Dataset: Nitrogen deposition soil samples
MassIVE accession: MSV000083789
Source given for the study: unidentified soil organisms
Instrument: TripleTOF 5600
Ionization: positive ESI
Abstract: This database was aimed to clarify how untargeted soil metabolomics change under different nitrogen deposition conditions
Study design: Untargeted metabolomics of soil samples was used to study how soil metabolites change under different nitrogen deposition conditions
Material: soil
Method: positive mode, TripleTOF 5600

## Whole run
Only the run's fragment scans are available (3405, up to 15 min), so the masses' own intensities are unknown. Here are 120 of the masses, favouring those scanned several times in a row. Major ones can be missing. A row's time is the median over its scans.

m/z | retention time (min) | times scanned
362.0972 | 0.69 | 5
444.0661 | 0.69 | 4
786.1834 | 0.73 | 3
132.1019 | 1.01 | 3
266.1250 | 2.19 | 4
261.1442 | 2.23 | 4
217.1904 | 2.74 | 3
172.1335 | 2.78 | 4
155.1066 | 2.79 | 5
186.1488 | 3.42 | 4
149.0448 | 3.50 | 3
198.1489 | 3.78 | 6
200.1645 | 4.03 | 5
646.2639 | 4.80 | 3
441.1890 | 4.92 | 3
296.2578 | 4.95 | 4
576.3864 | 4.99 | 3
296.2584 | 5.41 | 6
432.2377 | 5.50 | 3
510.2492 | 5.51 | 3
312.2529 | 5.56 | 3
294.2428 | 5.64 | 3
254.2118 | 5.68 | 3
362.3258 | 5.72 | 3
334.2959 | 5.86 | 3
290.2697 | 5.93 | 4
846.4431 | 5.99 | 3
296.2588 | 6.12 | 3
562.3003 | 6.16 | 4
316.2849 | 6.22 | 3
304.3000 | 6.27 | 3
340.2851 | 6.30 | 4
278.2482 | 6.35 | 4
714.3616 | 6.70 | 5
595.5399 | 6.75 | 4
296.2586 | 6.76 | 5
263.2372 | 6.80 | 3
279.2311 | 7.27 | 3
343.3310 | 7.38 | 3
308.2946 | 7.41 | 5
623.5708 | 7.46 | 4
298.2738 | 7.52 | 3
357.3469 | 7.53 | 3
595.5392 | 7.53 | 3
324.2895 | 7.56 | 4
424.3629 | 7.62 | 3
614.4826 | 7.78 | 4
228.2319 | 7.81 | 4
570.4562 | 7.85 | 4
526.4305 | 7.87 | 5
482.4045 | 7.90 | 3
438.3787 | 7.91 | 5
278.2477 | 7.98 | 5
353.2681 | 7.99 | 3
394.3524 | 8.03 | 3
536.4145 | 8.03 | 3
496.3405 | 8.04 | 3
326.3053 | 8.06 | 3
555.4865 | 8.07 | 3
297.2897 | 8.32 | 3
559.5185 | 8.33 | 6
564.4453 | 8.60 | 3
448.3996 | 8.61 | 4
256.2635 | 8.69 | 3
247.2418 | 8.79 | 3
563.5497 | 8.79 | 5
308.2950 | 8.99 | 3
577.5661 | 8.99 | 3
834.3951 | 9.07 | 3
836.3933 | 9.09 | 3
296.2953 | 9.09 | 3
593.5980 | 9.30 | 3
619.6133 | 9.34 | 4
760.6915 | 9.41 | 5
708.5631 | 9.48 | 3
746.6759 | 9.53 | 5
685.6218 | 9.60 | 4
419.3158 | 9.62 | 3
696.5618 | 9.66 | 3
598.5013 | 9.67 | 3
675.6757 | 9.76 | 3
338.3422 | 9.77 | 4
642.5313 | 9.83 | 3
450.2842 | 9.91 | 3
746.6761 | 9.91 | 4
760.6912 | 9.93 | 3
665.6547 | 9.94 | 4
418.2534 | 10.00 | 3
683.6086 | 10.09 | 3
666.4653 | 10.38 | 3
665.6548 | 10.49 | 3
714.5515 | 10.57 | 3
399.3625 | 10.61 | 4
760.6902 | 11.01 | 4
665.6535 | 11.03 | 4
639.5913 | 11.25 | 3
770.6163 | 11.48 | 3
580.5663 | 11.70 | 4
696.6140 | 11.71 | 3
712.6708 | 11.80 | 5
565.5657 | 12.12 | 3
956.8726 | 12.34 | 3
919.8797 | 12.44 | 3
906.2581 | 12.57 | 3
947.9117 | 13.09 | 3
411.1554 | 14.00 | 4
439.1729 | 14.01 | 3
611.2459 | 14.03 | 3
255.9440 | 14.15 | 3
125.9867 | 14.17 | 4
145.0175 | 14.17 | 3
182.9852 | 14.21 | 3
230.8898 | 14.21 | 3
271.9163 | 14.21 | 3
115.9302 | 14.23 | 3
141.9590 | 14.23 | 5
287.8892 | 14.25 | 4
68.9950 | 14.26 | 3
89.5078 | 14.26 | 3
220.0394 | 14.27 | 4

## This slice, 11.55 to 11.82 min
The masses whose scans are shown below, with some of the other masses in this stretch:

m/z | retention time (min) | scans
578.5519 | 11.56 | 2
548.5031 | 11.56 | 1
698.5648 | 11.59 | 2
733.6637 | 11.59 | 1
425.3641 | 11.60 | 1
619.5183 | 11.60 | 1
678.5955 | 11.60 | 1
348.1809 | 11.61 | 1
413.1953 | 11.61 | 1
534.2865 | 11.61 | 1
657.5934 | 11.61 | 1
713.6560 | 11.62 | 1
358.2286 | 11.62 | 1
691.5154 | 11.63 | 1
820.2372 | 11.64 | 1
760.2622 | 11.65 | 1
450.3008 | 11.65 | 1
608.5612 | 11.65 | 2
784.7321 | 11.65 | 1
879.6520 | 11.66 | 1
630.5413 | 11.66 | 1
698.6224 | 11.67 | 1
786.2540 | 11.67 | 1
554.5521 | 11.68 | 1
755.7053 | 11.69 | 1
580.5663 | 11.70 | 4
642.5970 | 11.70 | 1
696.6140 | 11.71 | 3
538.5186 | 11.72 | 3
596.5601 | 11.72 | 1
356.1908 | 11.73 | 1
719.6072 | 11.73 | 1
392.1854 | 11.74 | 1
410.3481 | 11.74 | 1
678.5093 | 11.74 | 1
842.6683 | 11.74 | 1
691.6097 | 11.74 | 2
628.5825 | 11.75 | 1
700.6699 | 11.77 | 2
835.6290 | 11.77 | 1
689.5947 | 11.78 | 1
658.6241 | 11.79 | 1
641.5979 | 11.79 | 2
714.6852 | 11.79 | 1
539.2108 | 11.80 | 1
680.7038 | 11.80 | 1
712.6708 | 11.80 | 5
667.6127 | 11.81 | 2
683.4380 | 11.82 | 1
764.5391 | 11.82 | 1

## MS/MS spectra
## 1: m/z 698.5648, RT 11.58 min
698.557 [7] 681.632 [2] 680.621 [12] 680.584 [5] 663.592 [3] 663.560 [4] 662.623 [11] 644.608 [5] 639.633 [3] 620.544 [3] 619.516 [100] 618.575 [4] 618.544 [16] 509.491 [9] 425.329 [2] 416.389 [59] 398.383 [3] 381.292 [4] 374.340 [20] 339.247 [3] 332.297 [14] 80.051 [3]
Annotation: Likely inorganic or metal-containing ion. This scan alone may not settle the call. Estimated probability 0.63.

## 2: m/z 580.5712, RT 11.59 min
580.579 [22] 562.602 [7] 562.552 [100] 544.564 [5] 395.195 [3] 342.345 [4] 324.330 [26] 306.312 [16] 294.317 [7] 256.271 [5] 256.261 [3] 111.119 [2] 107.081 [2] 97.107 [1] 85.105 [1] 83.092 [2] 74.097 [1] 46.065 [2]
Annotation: Tentatively the lipid Cer 37:1;O2 (C37H73NO3, [M+H]+). This scan alone may not settle the call. Estimated probability 0.50.
Fragment ions: 562.552 C37H72NO2+ loss of H2O | 294.317 C20H40N+

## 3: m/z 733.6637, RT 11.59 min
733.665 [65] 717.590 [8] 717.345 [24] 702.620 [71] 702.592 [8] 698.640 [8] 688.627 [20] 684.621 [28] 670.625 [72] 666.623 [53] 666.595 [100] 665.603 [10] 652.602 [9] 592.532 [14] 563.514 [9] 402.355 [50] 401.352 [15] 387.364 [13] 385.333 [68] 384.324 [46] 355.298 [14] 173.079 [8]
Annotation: Losses from the precursor: CH5N to 702.620.

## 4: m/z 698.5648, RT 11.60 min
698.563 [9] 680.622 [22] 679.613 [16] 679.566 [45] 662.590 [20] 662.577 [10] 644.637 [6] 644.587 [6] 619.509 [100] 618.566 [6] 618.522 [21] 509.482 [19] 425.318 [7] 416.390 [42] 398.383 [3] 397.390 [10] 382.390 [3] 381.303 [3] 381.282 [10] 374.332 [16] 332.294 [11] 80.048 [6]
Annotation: Likely inorganic or metal-containing ion. This scan alone may not settle the call. Estimated probability 0.65.

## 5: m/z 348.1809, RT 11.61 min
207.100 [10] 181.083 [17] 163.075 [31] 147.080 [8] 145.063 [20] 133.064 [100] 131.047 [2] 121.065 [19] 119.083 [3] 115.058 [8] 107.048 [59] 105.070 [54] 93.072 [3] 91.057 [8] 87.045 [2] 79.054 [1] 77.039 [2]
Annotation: Ion C19H26NO5+, likely [M+NH4]+ of C19H22O5; structure open. Estimated probability 0.75.
Candidates for C19H22O5 [M+NH4]+, with the chance of each: OCC(O)COc1ccc(Cc2ccc(OCC3CO3)cc2)cc1 9% | OCC(O)COc1ccccc1Cc1ccccc1OCC1CO1 6% | OCC(O)COc1ccccc1Cc1ccc(OCC2CO2)cc1 5% | not listed 80%
Fragment ions: 207.100 C12H15O3+ | 163.075 C10H11O2+ | 147.080 C10H11O+ | 133.064 C9H9O+ | 121.065 C8H9O+ | 107.048 C7H7O+ | 105.070 C8H9+

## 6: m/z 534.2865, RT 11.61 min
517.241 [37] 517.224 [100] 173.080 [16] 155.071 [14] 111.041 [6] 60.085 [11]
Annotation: Best ion formula, uncertain: C32H40NO6+. This ion alone may not settle the call.

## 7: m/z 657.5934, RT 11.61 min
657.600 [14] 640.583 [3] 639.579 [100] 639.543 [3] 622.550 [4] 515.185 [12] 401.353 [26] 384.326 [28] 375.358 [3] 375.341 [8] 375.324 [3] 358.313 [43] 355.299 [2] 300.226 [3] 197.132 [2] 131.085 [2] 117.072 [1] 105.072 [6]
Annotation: Ion C42H77N2O3+, likely [M+H]+ of C42H76N2O3; structure open. Estimated probability 0.84.
Fragment ions: 657.600 C42H77N2O3+ precursor | 639.579 C42H75N2O2+ loss of H2O | 622.550 C42H72NO2+ loss of H2O + NH3 | 401.353 C26H45N2O+ | 384.326 C26H42NO+ | 358.313 C24H40NO+

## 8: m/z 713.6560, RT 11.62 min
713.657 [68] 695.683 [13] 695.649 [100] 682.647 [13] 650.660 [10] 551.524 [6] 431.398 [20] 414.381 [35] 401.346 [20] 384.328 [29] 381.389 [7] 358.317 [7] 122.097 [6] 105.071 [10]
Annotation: Losses from the precursor: H2O to 695.649. Candidate ion formulas, none certain: C46H85N2O3+, score 0.75. The first would be C46H84N2O3 as [M+H]+. If C46H85N2O3+: assigned product ions: 695.649 C46H83N2O2+, 431.398 C28H51N2O+, 384.328 C26H42NO+, 122.097 C8H12N+, 105.071 C8H9+.

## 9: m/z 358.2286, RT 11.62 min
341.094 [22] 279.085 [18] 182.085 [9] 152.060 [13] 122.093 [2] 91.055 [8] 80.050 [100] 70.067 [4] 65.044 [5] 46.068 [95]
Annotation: By mass alone: 91.055 C7H7+, 80.050 C5H6N+.

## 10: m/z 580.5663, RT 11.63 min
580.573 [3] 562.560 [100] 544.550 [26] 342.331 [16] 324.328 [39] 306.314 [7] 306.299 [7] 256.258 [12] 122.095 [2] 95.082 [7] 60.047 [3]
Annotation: Tentatively the lipid Cer 37:1;O2 (C37H73NO3, [M+H]+). Estimated probability 0.54.
Fragment ions: 580.573 C37H74NO3+ precursor | 562.560 C37H72NO2+ loss of H2O | 324.328 C21H42NO+ | 306.314 C21H40N+

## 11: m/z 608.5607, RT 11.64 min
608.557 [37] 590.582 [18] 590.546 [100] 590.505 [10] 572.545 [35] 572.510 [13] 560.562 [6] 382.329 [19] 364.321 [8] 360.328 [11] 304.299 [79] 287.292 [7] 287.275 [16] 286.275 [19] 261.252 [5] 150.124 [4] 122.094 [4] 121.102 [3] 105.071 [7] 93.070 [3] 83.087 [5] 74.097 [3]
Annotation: Probably Cer 38:2;O3, C38H73NO4, as [M+H]+. Estimated probability 0.82.
Fragment ions: 608.557 C38H74NO4+ precursor | 590.546 C38H72NO3+ loss of H2O | 572.545 C38H70NO2+ loss of 2 H2O | 382.329 C23H44NO3+ | 364.321 C23H42NO2+ | 304.299 C21H38N+ | 287.292 C18H39O2+ | 287.275 C21H35+ | 286.275 C17H36NO2+ | 105.071 C8H9+ | 83.087 C6H11+

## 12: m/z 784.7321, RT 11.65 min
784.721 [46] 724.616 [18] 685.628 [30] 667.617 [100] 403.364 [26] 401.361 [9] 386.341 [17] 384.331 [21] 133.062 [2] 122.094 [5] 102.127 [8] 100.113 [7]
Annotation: By mass alone: 102.127 C6H16N+, 100.113 C6H14N+.

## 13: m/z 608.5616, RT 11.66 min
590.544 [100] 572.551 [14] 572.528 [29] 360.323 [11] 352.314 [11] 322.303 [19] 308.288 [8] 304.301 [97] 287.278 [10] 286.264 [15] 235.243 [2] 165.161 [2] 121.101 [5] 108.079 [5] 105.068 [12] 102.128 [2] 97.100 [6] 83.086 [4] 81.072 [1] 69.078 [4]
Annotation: Best ion formula, uncertain: C38H74NO4+. This ion alone may not settle the call.

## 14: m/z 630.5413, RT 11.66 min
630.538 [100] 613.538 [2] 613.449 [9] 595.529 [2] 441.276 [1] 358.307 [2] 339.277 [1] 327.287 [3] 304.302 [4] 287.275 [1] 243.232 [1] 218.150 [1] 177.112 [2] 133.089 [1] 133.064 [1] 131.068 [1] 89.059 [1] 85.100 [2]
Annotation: Comes out with scan 11, and the two masses fit one molecule, C38H73NO4, as [M+H]+ there and [M+Na]+ here. That would make the ion C38H73NNaO4+.
Fragment ions: 630.538 C38H73NNaO4+ precursor | 358.307 C22H41NNaO+ | 327.287 C20H39O3+ | 304.302 C21H38N+ | 287.275 C21H35+ | 243.232 C15H31O2+ | 218.150 C12H21NNaO+ | 133.064 C9H9O+ | 85.100 C6H13+

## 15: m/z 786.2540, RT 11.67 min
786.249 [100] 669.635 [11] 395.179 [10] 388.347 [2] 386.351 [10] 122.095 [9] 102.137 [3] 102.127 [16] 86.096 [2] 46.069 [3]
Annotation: By mass alone: 102.127 C6H16N+, 86.096 C5H12N+.

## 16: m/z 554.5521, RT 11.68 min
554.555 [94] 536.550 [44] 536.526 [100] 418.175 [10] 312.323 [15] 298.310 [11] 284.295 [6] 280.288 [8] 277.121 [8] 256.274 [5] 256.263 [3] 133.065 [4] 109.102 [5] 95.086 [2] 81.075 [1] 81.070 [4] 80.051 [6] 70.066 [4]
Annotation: Best ion formula, uncertain: C35H72NO3+. This scan alone may not settle the call. Much of the strong signal is not assigned to this ion.

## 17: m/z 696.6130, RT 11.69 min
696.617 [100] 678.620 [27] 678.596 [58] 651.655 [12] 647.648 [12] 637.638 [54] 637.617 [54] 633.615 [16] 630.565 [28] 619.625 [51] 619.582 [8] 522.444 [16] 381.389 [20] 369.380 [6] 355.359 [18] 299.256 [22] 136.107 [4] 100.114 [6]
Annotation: Best ion formula, uncertain: C42H82NO6+. This scan alone may not settle the call.

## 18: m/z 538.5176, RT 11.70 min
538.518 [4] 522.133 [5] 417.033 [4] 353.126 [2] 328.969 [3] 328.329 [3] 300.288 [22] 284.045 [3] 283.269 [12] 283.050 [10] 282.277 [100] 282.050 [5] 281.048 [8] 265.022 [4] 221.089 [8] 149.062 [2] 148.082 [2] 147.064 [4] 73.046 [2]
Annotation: Best ion formula, uncertain: C34H68NO3+. Estimated probability 0.64.
Candidates for C34H67NO3 [M+H]+, with the chance of each: 2-(hexadecanoylamino)ethyl hexadecanoate, CCCCCCCCCCCCCCCC(=O)NCCOC(=O)CCCCCCCCCCCCCCC 11% | not listed 89%
Fragment ions: 538.518 C34H68NO3+ precursor | 300.288 C18H38NO2+ | 282.277 C18H36NO+

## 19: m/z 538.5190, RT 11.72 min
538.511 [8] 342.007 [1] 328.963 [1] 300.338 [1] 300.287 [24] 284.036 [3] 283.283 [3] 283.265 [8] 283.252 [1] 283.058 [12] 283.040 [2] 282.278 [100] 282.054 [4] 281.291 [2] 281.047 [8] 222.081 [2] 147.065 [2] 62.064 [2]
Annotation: Ion C34H68NO3+, likely [M+H]+ of C34H67NO3; structure open. Estimated probability 0.97.
Candidates for C34H67NO3 [M+H]+, with the chance of each: 2-(hexadecanoylamino)ethyl hexadecanoate, CCCCCCCCCCCCCCCC(=O)NCCOC(=O)CCCCCCCCCCCCCCC 50% | CCCCCCCCCCCCCCCC(=O)NCCCCCCCCCCCCCCCCCC(=O)O (in silico) 3% | not listed 47%
Fragment ions: 283.265 C18H35O2+ | 282.278 C18H36NO+

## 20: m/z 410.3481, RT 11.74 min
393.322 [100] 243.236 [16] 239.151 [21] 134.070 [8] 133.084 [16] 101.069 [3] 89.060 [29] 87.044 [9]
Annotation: Ion C21H48NO6+, likely [M+NH4]+ of C21H44O6; structure open. Estimated probability 0.97.
Candidates for C21H44O6 [M+NH4]+, with the chance of each: 2-[2-[2-[2-(2-undecoxyethoxy)ethoxy]ethoxy]ethoxy]ethanol, CCCCCCCCCCCOCCOCCOCCOCCOCCO 46% | CCCCCCCC(C)CCOCCOCCOCCOCCOCCO 4% | CC(C)CCCCCCCCOCCOCCOCCOCCOCCO 3% | not listed 47%
Fragment ions: 393.322 C21H45O6+ loss of NH3 | 239.151 C10H23O6+ | 87.044 C4H7O2+

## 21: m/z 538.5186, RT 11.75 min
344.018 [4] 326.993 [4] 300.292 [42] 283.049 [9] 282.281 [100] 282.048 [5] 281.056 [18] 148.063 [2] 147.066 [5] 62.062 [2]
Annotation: Ion C34H68NO3+, likely [M+H]+ of C34H67NO3; structure open. Estimated probability 0.91.
Candidates for C34H67NO3 [M+H]+, with the chance of each: 2-(hexadecanoylamino)ethyl hexadecanoate, CCCCCCCCCCCCCCCC(=O)NCCOC(=O)CCCCCCCCCCCCCCC 28% | N-hexadecanoyl-N-(2-hydroxyethyl)hexadecanamide, CCCCCCCCCCCCCCCC(=O)N(CCO)C(=O)CCCCCCCCCCCCCCC 18% | 2-(2-heptylnonanoylamino)ethyl 2-hexyldecanoate, CCCCCCCCC(CCCCCC)C(=O)OCCNC(=O)C(CCCCCCC)CCCCCCC 4% | not listed 50%
Fragment ions: 300.292 C18H38NO2+ | 282.281 C18H36NO+

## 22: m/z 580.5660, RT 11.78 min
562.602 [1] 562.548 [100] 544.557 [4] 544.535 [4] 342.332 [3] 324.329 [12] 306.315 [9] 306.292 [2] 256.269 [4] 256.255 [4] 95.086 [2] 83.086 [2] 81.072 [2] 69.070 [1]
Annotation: Ion formula C37H74NO3+; adduct and structure open. This scan alone may not settle the call.

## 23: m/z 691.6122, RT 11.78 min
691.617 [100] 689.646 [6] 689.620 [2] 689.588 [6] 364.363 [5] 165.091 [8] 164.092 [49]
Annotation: Ion C44H80N2NaO2+, likely [M+Na]+ of C44H80N2O2; structure open. This ion alone may not settle the call. Estimated probability 0.70.
Fragment ions: 691.617 C44H80N2NaO2+ precursor | 165.091 C10H13O2+

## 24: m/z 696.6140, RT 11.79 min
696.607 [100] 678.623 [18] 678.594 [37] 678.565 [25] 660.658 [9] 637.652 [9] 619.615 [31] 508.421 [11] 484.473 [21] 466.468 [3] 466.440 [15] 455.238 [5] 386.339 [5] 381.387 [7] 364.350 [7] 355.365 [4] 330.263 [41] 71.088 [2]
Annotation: Best ion formula, uncertain: C42H82NO6+.

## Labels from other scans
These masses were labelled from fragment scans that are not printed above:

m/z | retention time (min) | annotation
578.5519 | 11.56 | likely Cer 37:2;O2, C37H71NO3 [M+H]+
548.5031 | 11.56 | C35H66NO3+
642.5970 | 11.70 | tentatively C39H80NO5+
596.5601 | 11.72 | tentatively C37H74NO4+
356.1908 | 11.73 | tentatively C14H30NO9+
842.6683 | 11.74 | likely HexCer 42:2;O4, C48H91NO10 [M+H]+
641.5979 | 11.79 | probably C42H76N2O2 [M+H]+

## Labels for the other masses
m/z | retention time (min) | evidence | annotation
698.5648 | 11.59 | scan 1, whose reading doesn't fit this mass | no label
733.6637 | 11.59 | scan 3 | no label
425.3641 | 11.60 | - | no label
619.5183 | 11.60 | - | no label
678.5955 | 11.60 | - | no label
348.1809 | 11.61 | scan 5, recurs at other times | probably C19H22O5 [M+NH4]+ (perhaps background, or a peak's tail)
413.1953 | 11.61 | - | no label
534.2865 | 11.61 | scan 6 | tentatively C32H40NO6+
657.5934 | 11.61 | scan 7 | probably C42H76N2O3 [M+H]+
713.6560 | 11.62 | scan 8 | no label
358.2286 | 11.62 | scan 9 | no label
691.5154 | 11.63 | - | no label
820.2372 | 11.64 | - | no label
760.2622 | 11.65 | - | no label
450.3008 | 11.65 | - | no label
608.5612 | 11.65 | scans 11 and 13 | likely Cer 38:2;O3, C38H73NO4 [M+H]+
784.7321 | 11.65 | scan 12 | no label
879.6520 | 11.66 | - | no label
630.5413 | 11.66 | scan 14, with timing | probably [M+Na]+ of the molecule that gives 608.5612 (likely Cer 38:2;O3)
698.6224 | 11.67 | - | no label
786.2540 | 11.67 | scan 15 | no label
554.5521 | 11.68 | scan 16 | tentatively C35H72NO3+ (the spectrum may be mixed)
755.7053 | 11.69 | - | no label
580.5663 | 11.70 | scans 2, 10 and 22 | tentatively Cer 37:1;O2, C37H73NO3 [M+H]+
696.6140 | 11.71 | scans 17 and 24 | tentatively C42H82NO6+
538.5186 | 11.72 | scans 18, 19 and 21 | probably C34H67NO3 [M+H]+
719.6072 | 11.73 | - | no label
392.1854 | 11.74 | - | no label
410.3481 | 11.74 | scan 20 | probably C21H44O6 [M+NH4]+
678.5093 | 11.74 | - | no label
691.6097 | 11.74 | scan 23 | probably C44H80N2O2 [M+Na]+
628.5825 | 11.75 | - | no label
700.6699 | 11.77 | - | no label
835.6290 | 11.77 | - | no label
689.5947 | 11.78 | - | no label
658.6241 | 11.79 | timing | probably [M+NH4]+ of the molecule that gives 641.5979 (C42H76N2O2)
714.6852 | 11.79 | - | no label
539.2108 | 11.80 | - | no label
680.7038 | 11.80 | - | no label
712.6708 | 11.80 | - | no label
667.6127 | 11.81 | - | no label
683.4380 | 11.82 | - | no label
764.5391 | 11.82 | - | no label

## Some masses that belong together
- At 11.65 min, 2 masses probably come from one molecule, likely Cer 38:2;O3 (C38H73NO4): 608.5612 [M+H]+ and 630.5413 [M+Na]+.
- At 11.79 min, 2 masses probably come from one molecule, C42H76N2O2: 641.5979 [M+H]+ and 658.6241 [M+NH4]+.